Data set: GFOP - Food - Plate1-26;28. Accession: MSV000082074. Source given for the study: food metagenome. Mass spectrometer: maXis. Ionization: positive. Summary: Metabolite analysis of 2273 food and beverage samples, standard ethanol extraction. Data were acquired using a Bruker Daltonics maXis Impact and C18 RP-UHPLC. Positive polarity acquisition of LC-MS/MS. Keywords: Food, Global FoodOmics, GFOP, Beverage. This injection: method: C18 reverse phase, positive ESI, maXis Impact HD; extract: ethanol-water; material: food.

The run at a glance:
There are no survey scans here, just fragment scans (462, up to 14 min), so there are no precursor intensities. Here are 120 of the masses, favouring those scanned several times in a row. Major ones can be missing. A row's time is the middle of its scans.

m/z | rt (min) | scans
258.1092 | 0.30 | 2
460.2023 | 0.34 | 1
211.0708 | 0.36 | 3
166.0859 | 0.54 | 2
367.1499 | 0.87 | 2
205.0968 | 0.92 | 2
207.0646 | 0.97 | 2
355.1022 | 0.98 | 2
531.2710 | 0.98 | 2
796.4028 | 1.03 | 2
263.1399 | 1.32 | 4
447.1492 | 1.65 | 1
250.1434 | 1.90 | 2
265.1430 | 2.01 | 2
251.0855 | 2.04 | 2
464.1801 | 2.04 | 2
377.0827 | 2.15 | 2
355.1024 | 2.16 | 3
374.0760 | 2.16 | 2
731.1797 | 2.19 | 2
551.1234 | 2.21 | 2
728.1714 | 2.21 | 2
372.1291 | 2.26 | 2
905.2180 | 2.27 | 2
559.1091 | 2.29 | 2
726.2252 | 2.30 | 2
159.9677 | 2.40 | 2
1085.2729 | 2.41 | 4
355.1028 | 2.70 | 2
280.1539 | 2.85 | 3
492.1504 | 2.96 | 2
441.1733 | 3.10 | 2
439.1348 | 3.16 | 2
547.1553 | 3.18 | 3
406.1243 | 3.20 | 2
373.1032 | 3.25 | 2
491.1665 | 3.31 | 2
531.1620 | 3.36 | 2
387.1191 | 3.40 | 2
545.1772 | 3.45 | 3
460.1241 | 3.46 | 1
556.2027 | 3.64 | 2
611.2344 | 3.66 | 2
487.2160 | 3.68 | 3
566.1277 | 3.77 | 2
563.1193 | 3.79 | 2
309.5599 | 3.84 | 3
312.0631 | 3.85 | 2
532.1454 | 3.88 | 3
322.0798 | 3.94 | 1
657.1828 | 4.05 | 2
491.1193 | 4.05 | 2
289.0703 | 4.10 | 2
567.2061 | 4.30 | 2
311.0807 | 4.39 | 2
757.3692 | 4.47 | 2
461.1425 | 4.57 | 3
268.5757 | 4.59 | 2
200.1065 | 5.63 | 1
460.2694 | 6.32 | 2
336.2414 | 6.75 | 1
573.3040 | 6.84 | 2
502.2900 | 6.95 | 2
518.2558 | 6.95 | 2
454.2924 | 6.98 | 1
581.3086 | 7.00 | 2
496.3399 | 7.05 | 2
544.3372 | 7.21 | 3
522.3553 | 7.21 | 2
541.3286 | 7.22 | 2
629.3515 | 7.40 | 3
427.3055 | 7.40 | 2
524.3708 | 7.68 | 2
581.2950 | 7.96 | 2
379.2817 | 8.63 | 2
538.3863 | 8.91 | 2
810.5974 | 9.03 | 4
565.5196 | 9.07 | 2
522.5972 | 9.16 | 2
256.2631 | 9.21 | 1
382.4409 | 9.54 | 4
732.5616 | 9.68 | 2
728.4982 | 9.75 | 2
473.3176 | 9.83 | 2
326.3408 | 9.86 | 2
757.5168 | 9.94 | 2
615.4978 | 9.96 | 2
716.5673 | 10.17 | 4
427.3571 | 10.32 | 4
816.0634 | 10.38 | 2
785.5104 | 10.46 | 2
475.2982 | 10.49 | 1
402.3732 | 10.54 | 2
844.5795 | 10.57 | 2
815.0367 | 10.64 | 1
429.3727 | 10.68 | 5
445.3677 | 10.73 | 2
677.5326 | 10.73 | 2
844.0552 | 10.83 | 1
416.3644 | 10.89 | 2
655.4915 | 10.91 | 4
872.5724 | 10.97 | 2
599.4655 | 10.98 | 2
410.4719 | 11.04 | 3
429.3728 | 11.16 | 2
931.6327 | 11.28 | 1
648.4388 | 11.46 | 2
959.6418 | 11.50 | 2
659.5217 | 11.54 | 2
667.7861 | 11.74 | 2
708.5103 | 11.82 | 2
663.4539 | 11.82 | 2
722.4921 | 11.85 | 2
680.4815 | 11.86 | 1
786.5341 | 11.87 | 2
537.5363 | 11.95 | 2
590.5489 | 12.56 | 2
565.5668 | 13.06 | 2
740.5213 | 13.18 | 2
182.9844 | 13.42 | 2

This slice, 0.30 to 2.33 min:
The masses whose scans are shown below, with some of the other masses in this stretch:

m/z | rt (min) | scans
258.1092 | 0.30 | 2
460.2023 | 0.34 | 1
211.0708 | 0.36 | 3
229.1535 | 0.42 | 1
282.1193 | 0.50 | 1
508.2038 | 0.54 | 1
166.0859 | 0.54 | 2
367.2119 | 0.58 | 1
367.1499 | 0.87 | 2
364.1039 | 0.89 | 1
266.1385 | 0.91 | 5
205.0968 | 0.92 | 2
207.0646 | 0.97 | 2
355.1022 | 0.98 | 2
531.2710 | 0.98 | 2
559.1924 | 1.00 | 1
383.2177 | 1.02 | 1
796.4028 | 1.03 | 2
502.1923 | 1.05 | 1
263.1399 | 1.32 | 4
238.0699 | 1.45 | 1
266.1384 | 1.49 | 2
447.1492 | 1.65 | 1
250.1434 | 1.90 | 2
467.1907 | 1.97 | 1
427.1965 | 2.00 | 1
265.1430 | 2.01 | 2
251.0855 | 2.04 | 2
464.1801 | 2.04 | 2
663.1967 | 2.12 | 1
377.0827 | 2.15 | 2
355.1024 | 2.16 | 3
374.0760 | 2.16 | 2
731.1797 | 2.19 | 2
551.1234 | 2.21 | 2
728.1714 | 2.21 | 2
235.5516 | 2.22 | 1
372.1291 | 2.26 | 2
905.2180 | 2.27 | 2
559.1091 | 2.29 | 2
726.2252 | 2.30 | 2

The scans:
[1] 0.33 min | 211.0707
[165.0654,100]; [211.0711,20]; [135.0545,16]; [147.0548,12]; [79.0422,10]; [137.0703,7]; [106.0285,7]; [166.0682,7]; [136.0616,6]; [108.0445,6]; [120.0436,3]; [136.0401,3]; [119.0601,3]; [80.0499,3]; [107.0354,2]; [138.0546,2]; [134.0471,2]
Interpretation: Tentatively 2-hydroxy-3-(pyridine-3-carbonylamino)propanoic acid, O=C(NCC(O)C(=O)O)c1cccnc1 (C9H10N2O4, [M+H]+). Confidence 0.67.
Candidates for C9H10N2O4 [M+H]+, with the chance of each:
- 2-hydroxy-3-(pyridine-3-carbonylamino)propanoic acid, O=C(NCC(O)C(=O)O)c1cccnc1 0.67
- something else 0.33
Fragment ions:
- 211.0711: precursor
- 165.0654: C8H9N2O2+ (loss of CH2O2)
- 147.0548: C8H7N2O+ (loss of CH2O2 + H2O)
- 137.0703: C7H9N2O+ (loss of C2H2O3)
- 135.0545: C7H7N2O+ (loss of C2H4O3)
- 108.0445: C6H6NO+ (loss of C3H5NO3)
- 106.0285: C6H4NO+ (loss of C3H7NO3)
- 79.0422: C5H5N+•

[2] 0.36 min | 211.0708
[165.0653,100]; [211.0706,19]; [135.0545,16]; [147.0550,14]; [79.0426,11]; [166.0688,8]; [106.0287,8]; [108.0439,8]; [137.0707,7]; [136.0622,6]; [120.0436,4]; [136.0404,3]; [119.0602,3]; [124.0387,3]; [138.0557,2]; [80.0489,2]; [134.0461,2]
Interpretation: Tentatively 2-hydroxy-3-(pyridine-3-carbonylamino)propanoic acid, O=C(NCC(O)C(=O)O)c1cccnc1 (C9H10N2O4, [M+H]+). Confidence 0.67.
Candidates for C9H10N2O4 [M+H]+, with the chance of each:
- 2-hydroxy-3-(pyridine-3-carbonylamino)propanoic acid, O=C(NCC(O)C(=O)O)c1cccnc1 0.67
- something else 0.33
Fragment ions:
- 211.0706: precursor
- 165.0653: C8H9N2O2+ (loss of CH2O2)
- 147.0550: C8H7N2O+ (loss of CH2O2 + H2O)
- 137.0707: C7H9N2O+ (loss of C2H2O3)
- 135.0545: C7H7N2O+ (loss of C2H4O3)
- 108.0439: C6H6NO+ (loss of C3H5NO3)
- 106.0287: C6H4NO+ (loss of C3H7NO3)

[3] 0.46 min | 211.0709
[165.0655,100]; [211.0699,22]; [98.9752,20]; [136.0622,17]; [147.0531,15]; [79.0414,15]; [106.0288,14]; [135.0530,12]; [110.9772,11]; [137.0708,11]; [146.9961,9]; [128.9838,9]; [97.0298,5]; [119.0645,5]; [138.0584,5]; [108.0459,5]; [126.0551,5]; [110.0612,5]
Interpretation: Tentatively 2-hydroxy-3-(pyridine-3-carbonylamino)propanoic acid, O=C(NCC(O)C(=O)O)c1cccnc1 (C9H10N2O4, [M+H]+). Confidence 0.63.
Candidates for C9H10N2O4 [M+H]+, with the chance of each:
- 2-hydroxy-3-(pyridine-3-carbonylamino)propanoic acid, O=C(NCC(O)C(=O)O)c1cccnc1 0.63
- something else 0.37
Fragment ions:
- 211.0699: precursor
- 165.0655: C8H9N2O2+ (loss of CH2O2)
- 137.0708: C7H9N2O+ (loss of C2H2O3)
- 136.0622: C7H8N2O+•
- 126.0551: C6H8NO2+ (loss of C3H3NO2)
- 106.0288: C6H4NO+ (loss of C3H7NO3)
- 79.0414: C5H5N+•

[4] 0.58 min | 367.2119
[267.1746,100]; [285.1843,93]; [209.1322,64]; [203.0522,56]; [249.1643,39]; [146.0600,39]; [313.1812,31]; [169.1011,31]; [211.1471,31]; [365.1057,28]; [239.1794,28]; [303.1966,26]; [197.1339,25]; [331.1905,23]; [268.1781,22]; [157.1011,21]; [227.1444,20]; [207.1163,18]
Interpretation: Precursor loses 2 H2O to 331.1905, 3 H2O to 313.1812, CH2O2 + H2O to 303.1966. Small ions: 157.1011 C12H13+. Candidate ion formulas, none certain: C21H27N4O2+ 0.11. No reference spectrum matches.

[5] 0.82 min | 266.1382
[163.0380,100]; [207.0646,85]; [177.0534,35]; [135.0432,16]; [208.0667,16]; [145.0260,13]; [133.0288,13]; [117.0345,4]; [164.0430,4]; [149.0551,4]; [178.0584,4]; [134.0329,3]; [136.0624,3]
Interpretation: Tentatively Caffeoylcholine, C[N+](C)(C)CCOC(=O)C=Cc1ccc(O)c(O)c1 (C14H20NO4, [M]+). Confidence 0.68. Likely class: Cinnamic acids and derivatives.
Candidates for C14H20NO4 [M]+, with the chance of each:
- Caffeoylcholine, C[N+](C)(C)CCOC(=O)C=Cc1ccc(O)c(O)c1 0.68
- something else 0.32
Fragment ions:
- 207.0646: C11H11O4+ (loss of C3H9N)
- 177.0534: C10H9O3+ (loss of C4H11NO)
- 163.0380: C9H7O3+ (loss of C5H13NO)
- 135.0432: C8H7O2+ (loss of C6H13NO2)
- 133.0288: C8H5O2+ (loss of C6H15NO2)

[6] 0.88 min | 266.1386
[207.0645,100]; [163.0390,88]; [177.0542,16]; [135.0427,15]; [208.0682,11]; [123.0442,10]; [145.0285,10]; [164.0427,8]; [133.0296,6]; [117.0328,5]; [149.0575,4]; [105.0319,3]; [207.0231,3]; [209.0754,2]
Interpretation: Tentatively Caffeoylcholine, C[N+](C)(C)CCOC(=O)C=Cc1ccc(O)c(O)c1 (C14H20NO4, [M]+). Confidence 0.69.
Candidates for C14H20NO4 [M]+, with the chance of each:
- Caffeoylcholine, C[N+](C)(C)CCOC(=O)C=Cc1ccc(O)c(O)c1 0.69
- something else 0.31
Fragment ions:
- 207.0645: C11H11O4+ (loss of C3H9N)
- 177.0542: C10H9O3+ (loss of C4H11NO)
- 163.0390: C9H7O3+ (loss of C5H13NO)
- 145.0285: C9H5O2+
- 123.0442: C7H7O2+ (loss of C7H13NO2)
- 117.0328: C8H5O+ (loss of C6H15NO3)

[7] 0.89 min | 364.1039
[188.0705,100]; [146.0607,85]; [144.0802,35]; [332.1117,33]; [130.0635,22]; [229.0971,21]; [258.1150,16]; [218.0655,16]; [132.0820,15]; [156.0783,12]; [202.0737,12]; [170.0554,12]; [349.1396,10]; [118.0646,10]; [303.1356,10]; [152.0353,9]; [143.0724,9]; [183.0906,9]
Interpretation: Precursor loses C6H8O6 to 188.0705. Small ions: 170.0554 C6H8N3O3+, 144.0802 C10H10N+, 118.0646 C8H8N+. No formula scored well. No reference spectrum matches.

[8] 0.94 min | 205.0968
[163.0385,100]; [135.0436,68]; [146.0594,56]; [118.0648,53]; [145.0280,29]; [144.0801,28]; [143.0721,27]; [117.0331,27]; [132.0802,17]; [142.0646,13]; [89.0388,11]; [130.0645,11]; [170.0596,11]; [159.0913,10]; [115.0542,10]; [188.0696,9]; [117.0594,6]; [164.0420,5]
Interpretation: Composition C11H13N2O2+; not identified further. Confidence 1.00.
Fragment ions:
- 188.0696: C11H10NO2+ (loss of NH3)
- 170.0596: C11H8NO+ (loss of H2O + NH3)
- 159.0913: C10H11N2+ (loss of CH2O2)
- 146.0594: C9H8NO+ (loss of C2H5NO)
- 145.0280: C9H5O2+ (loss of C2H8N2)
- 144.0801: C10H10N+ (loss of CH3NO2)
- 143.0721: C10H9N+•
- 142.0646: C10H8N+ (loss of CH5NO2)
- 135.0436: C8H7O2+ (loss of C3H6N2)
- 132.0802: C9H10N+ (loss of C2H3NO2)
- 130.0645: C9H8N+ (loss of C2H5NO2)
- 118.0648: C8H8N+ (loss of C3H5NO2)
- 117.0331: C8H5O+ (loss of C3H8N2O)
- 115.0542: C9H7+ (loss of C2H6N2O2)
- 89.0388: C7H5+ (loss of C4H8N2O2)

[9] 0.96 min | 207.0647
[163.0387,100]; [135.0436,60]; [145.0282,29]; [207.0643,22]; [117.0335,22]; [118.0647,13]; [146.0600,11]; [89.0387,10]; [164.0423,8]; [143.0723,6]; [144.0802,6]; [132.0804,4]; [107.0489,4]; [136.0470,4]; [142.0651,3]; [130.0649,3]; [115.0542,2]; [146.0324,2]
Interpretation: Composition C11H11O4+; not identified further. Confidence 1.00.
Candidates, with the chance of each:
- 2-hydroxyethyl (E)-3-(3,4-dihydroxyphenyl)prop-2-enoate, O=C(C=Cc1ccc(O)c(O)c1)OCCO as [M+H-H2O]+ 0.45
- Vinyl caffeate, C=COC(=O)C=Cc1ccc(O)c(O)c1 as [M+H]+ 0.05
- something else 0.50
Fragment ions:
- 207.0643: precursor
- 163.0387: C9H7O3+ (loss of C2H4O)
- 145.0282: C9H5O2+ (loss of C2H6O2)
- 135.0436: C8H7O2+ (loss of C3H4O2)
- 117.0335: C8H5O+ (loss of C3H6O3)
- 107.0489: C7H7O+ (loss of C4H4O3)
- 89.0387: C7H5+ (loss of C4H6O4)

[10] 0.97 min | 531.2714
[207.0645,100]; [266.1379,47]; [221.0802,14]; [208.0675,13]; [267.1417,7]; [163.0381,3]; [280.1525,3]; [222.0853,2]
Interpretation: Candidate ion formulas, none certain: C28H39N2O8+ 0.09. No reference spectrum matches.

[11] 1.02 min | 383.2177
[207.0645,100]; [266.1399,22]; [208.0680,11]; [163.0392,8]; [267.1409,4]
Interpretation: Candidate ion formulas, none certain: C19H31N2O6+ 0.52. The first would be C19H30N2O6 as [M+H]+. Assuming C19H31N2O6+: fragments: 207.0645 C11H11O4+, 163.0392 C9H7O3+. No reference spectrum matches.

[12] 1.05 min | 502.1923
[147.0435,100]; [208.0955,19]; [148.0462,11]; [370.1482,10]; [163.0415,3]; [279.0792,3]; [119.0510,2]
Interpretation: Likely formula C22H31NO12 ([M+H]+, ion C22H32NO12+). Confidence 0.84.
Fragment ions:
- 370.1482: C17H24NO8+ (loss of C5H8O4)
- 208.0955: C11H14NO3+
- 147.0435: C9H7O2+

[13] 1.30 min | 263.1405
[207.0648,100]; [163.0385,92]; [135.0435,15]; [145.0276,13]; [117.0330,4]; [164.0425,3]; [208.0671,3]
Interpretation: Ion formula probably C14H19N2O3+. This scan alone may not settle the call. Confidence 0.78.
Fragment ions:
- 163.0385: C9H7O3+ (loss of C5H12N2)
- 145.0276: C9H5O2+ (loss of C5H14N2O)
- 135.0435: C8H7O2+ (loss of C6H12N2O)
- 117.0330: C8H5O+ (loss of C6H14N2O2)

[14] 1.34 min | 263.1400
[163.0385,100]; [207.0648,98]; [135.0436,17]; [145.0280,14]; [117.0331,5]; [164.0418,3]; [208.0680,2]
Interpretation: Reads as calcium adduct ion (CaC10H25NO4+). Confidence 0.52.

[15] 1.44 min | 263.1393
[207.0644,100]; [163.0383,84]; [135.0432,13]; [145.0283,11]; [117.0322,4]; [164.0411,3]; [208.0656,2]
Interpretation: Reads as calcium adduct ion (CaC10H25NO4+). Confidence 0.52.

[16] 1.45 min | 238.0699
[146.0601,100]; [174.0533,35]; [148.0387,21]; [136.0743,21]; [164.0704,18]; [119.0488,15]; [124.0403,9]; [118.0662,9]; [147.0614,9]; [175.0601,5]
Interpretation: Likely formula C11H11NO5 ([M+H]+, ion C11H12NO5+). Confidence 0.96.
Fragment ions:
- 164.0704: C9H10NO2+ (loss of C2H2O3)
- 148.0387: C8H6NO2+ (loss of C3H6O3)
- 146.0601: C9H8NO+ (loss of C2H4O4)
- 119.0488: C8H7O+ (loss of C3H5NO4)

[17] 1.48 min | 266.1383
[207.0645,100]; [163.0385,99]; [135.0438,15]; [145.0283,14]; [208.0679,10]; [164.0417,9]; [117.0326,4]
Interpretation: Level 2: Caffeoylcholine | C14H20NO4 | [M]+ | C[N+](C)(C)CCOC(=O)C=Cc1ccc(O)c(O)c1.
Fragment ions:
- 207.0645: C11H11O4+ (piece *CCOC(=O)C=Cc1ccc(O)c(O)c1)
- 163.0385: C9H7O3+ caffeoyl acylium
- 145.0283: C9H5O2+
- 135.0438: C8H7O2+ (piece *C=Cc1ccc(O)c(O)c1)
- 117.0326: C8H5O+ (loss of C6H15NO3)

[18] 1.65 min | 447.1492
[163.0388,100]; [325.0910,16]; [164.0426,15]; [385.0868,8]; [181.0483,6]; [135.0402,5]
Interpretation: Likely formula C19H26O12 ([M+H]+, ion C19H27O12+). Confidence 0.94.
Candidates for C19H26O12 [M+H]+, with the chance of each:
- O=C(C=Cc1ccc(O)c(O)c1)OCC1OC(OCC(O)C(O)CO)C(O)C(O)C1O 0.49
- something else 0.51
Fragment ions:
- 325.0910: C15H17O8+ (loss of C4H10O4)
- 181.0483: C9H9O4+
- 163.0388: C9H7O3+

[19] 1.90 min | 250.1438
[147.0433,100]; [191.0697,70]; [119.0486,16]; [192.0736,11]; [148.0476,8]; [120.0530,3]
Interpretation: Tentatively 4-Coumaroylcholine, C[N+](C)(C)CCOC(=O)C=Cc1ccc(O)cc1 (C14H20NO3, [M]+). Confidence 0.61.
Candidates for C14H20NO3 [M]+, with the chance of each:
- 4-Coumaroylcholine, C[N+](C)(C)CCOC(=O)C=Cc1ccc(O)cc1 0.61
- something else 0.39
Fragment ions:
- 191.0697: C11H11O3+ (loss of C3H9N)
- 147.0433: C9H7O2+ (loss of C5H13NO)
- 119.0486: C8H7O+ (loss of C6H13NO2)

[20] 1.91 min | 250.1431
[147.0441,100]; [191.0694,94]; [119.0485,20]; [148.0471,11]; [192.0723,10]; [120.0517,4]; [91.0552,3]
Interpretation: Tentatively 4-Coumaroylcholine, C[N+](C)(C)CCOC(=O)C=Cc1ccc(O)cc1 (C14H20NO3, [M]+). Confidence 0.61.
Candidates for C14H20NO3 [M]+, with the chance of each:
- 4-Coumaroylcholine, C[N+](C)(C)CCOC(=O)C=Cc1ccc(O)cc1 0.61
- something else 0.39
Fragment ions:
- 191.0694: C11H11O3+ (loss of C3H9N)
- 147.0441: C9H7O2+ (loss of C5H13NO)
- 119.0485: C8H7O+ (loss of C6H13NO2)

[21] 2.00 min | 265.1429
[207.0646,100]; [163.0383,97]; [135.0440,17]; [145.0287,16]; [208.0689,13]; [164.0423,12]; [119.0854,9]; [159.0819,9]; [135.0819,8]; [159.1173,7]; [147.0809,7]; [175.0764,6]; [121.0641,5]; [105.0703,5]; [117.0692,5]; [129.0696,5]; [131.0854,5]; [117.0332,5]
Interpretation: Likely formula C15H20O4 ([M+H]+, ion C15H21O4+). Confidence 0.91.
Candidates for C15H20O4 [M+H]+, with the chance of each:
- hexyl (E)-3-(3,4-dihydroxyphenyl)prop-2-enoate, CCCCCCOC(=O)C=Cc1ccc(O)c(O)c1 0.29
- something else 0.71
Fragment ions:
- 207.0646: C11H11O4+ (loss of C4H10)
- 163.0383: C9H7O3+ (loss of C6H14O)
- 159.1173: C12H15+ (loss of C3H6O4)
- 147.0809: C10H11O+ (loss of C5H10O3)
- 145.0287: C9H5O2+
- 135.0440: C8H7O2+ (loss of C7H14O2)
- 131.0854: C10H11+ (loss of C5H10O4)
- 129.0696: C10H9+ (loss of C5H12O4)
- 121.0641: C8H9O+ (loss of C7H12O3)
- 119.0854: C9H11+ (loss of C6H10O4)
- 117.0692: C9H9+ (loss of C6H12O4)
- 117.0332: C8H5O+ (loss of C7H16O3)
- 105.0703: C8H9+ (loss of C7H12O4)

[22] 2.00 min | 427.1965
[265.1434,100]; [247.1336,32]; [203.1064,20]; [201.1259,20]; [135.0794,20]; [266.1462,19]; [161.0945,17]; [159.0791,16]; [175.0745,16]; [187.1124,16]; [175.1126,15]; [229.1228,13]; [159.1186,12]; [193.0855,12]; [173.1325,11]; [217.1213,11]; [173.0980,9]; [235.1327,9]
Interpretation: Composition C21H31O9+; not identified further. Confidence 0.99.
Fragment ions:
- 265.1434: C15H21O4+ (loss of C6H10O5)
- 247.1336: C15H19O3+ (loss of C6H12O6)
- 235.1327: C14H19O3+ (loss of C7H12O6)
- 229.1228: C15H17O2+ (loss of C6H14O7)
- 217.1213: C14H17O2+
- 203.1064: C13H15O2+
- 193.0855: C11H13O3+
- 187.1124: C13H15O+
- 175.0745: C11H11O2+
- 173.1325: C13H17+
- 135.0794: C9H11O+

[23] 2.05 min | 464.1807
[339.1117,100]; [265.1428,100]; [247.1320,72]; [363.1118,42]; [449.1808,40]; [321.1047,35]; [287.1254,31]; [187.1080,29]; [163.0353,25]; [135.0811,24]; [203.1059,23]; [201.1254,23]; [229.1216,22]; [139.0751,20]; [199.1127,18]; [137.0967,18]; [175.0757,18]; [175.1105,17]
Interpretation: Small ions: 137.0967 C9H13O+. No formula scored well. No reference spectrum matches.

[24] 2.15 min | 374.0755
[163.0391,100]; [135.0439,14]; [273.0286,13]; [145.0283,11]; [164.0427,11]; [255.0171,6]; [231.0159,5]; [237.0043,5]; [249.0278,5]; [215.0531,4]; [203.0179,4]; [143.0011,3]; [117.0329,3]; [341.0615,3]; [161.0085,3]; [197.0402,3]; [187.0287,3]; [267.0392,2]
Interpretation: No formula scored well. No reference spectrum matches.

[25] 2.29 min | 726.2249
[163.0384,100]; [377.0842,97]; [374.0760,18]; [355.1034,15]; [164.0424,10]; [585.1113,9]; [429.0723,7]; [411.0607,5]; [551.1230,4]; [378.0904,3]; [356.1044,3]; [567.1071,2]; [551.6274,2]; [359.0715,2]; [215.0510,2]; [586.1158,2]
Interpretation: Tentatively Chlorogenic Acid, O=C(C=Cc1ccc(O)c(O)c1)OC1CC(O)(C(=O)O)CC(O)C1O (C16H18O9, [2M+NH4]+). Another ion of the same compound would help confirm this. Confidence 0.56.
Fragment ions:
- 551.1230: C21H27O17+ (loss of C11H13NO)
- 411.0607: C10H19O17+
- 377.0842: C18H17O9+
- 374.0760: C22H14O6+•
- 355.1034: C16H19O9+
- 163.0384: C9H7O3+

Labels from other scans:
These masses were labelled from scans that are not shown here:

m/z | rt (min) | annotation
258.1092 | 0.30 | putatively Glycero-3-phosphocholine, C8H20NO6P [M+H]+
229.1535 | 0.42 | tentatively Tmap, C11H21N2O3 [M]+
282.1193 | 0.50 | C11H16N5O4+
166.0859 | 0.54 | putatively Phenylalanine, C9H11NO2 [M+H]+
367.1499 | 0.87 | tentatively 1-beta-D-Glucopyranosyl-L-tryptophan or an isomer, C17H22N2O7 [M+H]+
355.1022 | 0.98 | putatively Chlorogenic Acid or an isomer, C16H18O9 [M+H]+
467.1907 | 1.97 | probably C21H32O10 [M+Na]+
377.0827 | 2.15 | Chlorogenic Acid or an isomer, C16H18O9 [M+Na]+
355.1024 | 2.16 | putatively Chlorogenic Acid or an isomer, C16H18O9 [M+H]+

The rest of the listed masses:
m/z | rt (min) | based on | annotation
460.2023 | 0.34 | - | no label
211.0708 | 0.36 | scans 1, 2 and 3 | tentatively 2-hydroxy-3-(pyridine-3-carbonylamino)propanoic acid, C9H10N2O4 [M+H]+
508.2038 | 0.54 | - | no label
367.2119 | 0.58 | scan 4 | no label
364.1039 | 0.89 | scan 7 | no label
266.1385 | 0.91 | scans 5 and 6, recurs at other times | tentatively Caffeoylcholine, C14H20NO4 [M]+ (perhaps background, or a peak's tail)
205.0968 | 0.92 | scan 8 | C11H13N2O2+
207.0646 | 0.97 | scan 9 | C11H11O4+
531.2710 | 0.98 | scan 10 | no label
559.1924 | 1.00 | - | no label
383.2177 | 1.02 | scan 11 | no label
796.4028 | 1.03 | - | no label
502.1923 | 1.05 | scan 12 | probably C22H31NO12 [M+H]+
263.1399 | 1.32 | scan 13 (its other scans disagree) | tentatively C14H19N2O3+
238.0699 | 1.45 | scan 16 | probably C11H11NO5 [M+H]+
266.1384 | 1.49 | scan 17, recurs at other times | putatively Caffeoylcholine, C14H20NO4 [M]+ (perhaps background, or a peak's tail)
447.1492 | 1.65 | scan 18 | probably C19H26O12 [M+H]+
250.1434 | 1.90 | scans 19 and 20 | tentatively 4-Coumaroylcholine, C14H20NO3 [M]+
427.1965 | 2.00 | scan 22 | C21H31O9+
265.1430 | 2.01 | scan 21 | probably C15H20O4 [M+H]+
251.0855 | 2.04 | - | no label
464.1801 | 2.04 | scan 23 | no label
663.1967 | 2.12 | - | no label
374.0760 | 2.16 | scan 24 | no label
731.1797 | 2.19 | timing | probably [2M+Na]+ of the molecule that gives 355.1024 (putatively Chlorogenic Acid or an isomer)
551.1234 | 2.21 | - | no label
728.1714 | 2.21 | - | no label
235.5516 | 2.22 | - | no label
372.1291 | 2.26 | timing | probably [M+NH4]+ of the molecule that gives 726.2252 (tentatively Chlorogenic Acid)
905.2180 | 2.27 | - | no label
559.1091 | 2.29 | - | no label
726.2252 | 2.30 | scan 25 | tentatively Chlorogenic Acid, C16H18O9 [2M+NH4]+

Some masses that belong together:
- At 2.16 min, 2 masses probably come from one molecule, putatively Chlorogenic Acid or an isomer (C16H18O9): 355.1024 [M+H]+ and 731.1797 [2M+Na]+.
- At 2.30 min, 2 masses probably come from one molecule, tentatively Chlorogenic Acid (C16H18O9): 726.2252 [2M+NH4]+ and 372.1291 [M+NH4]+.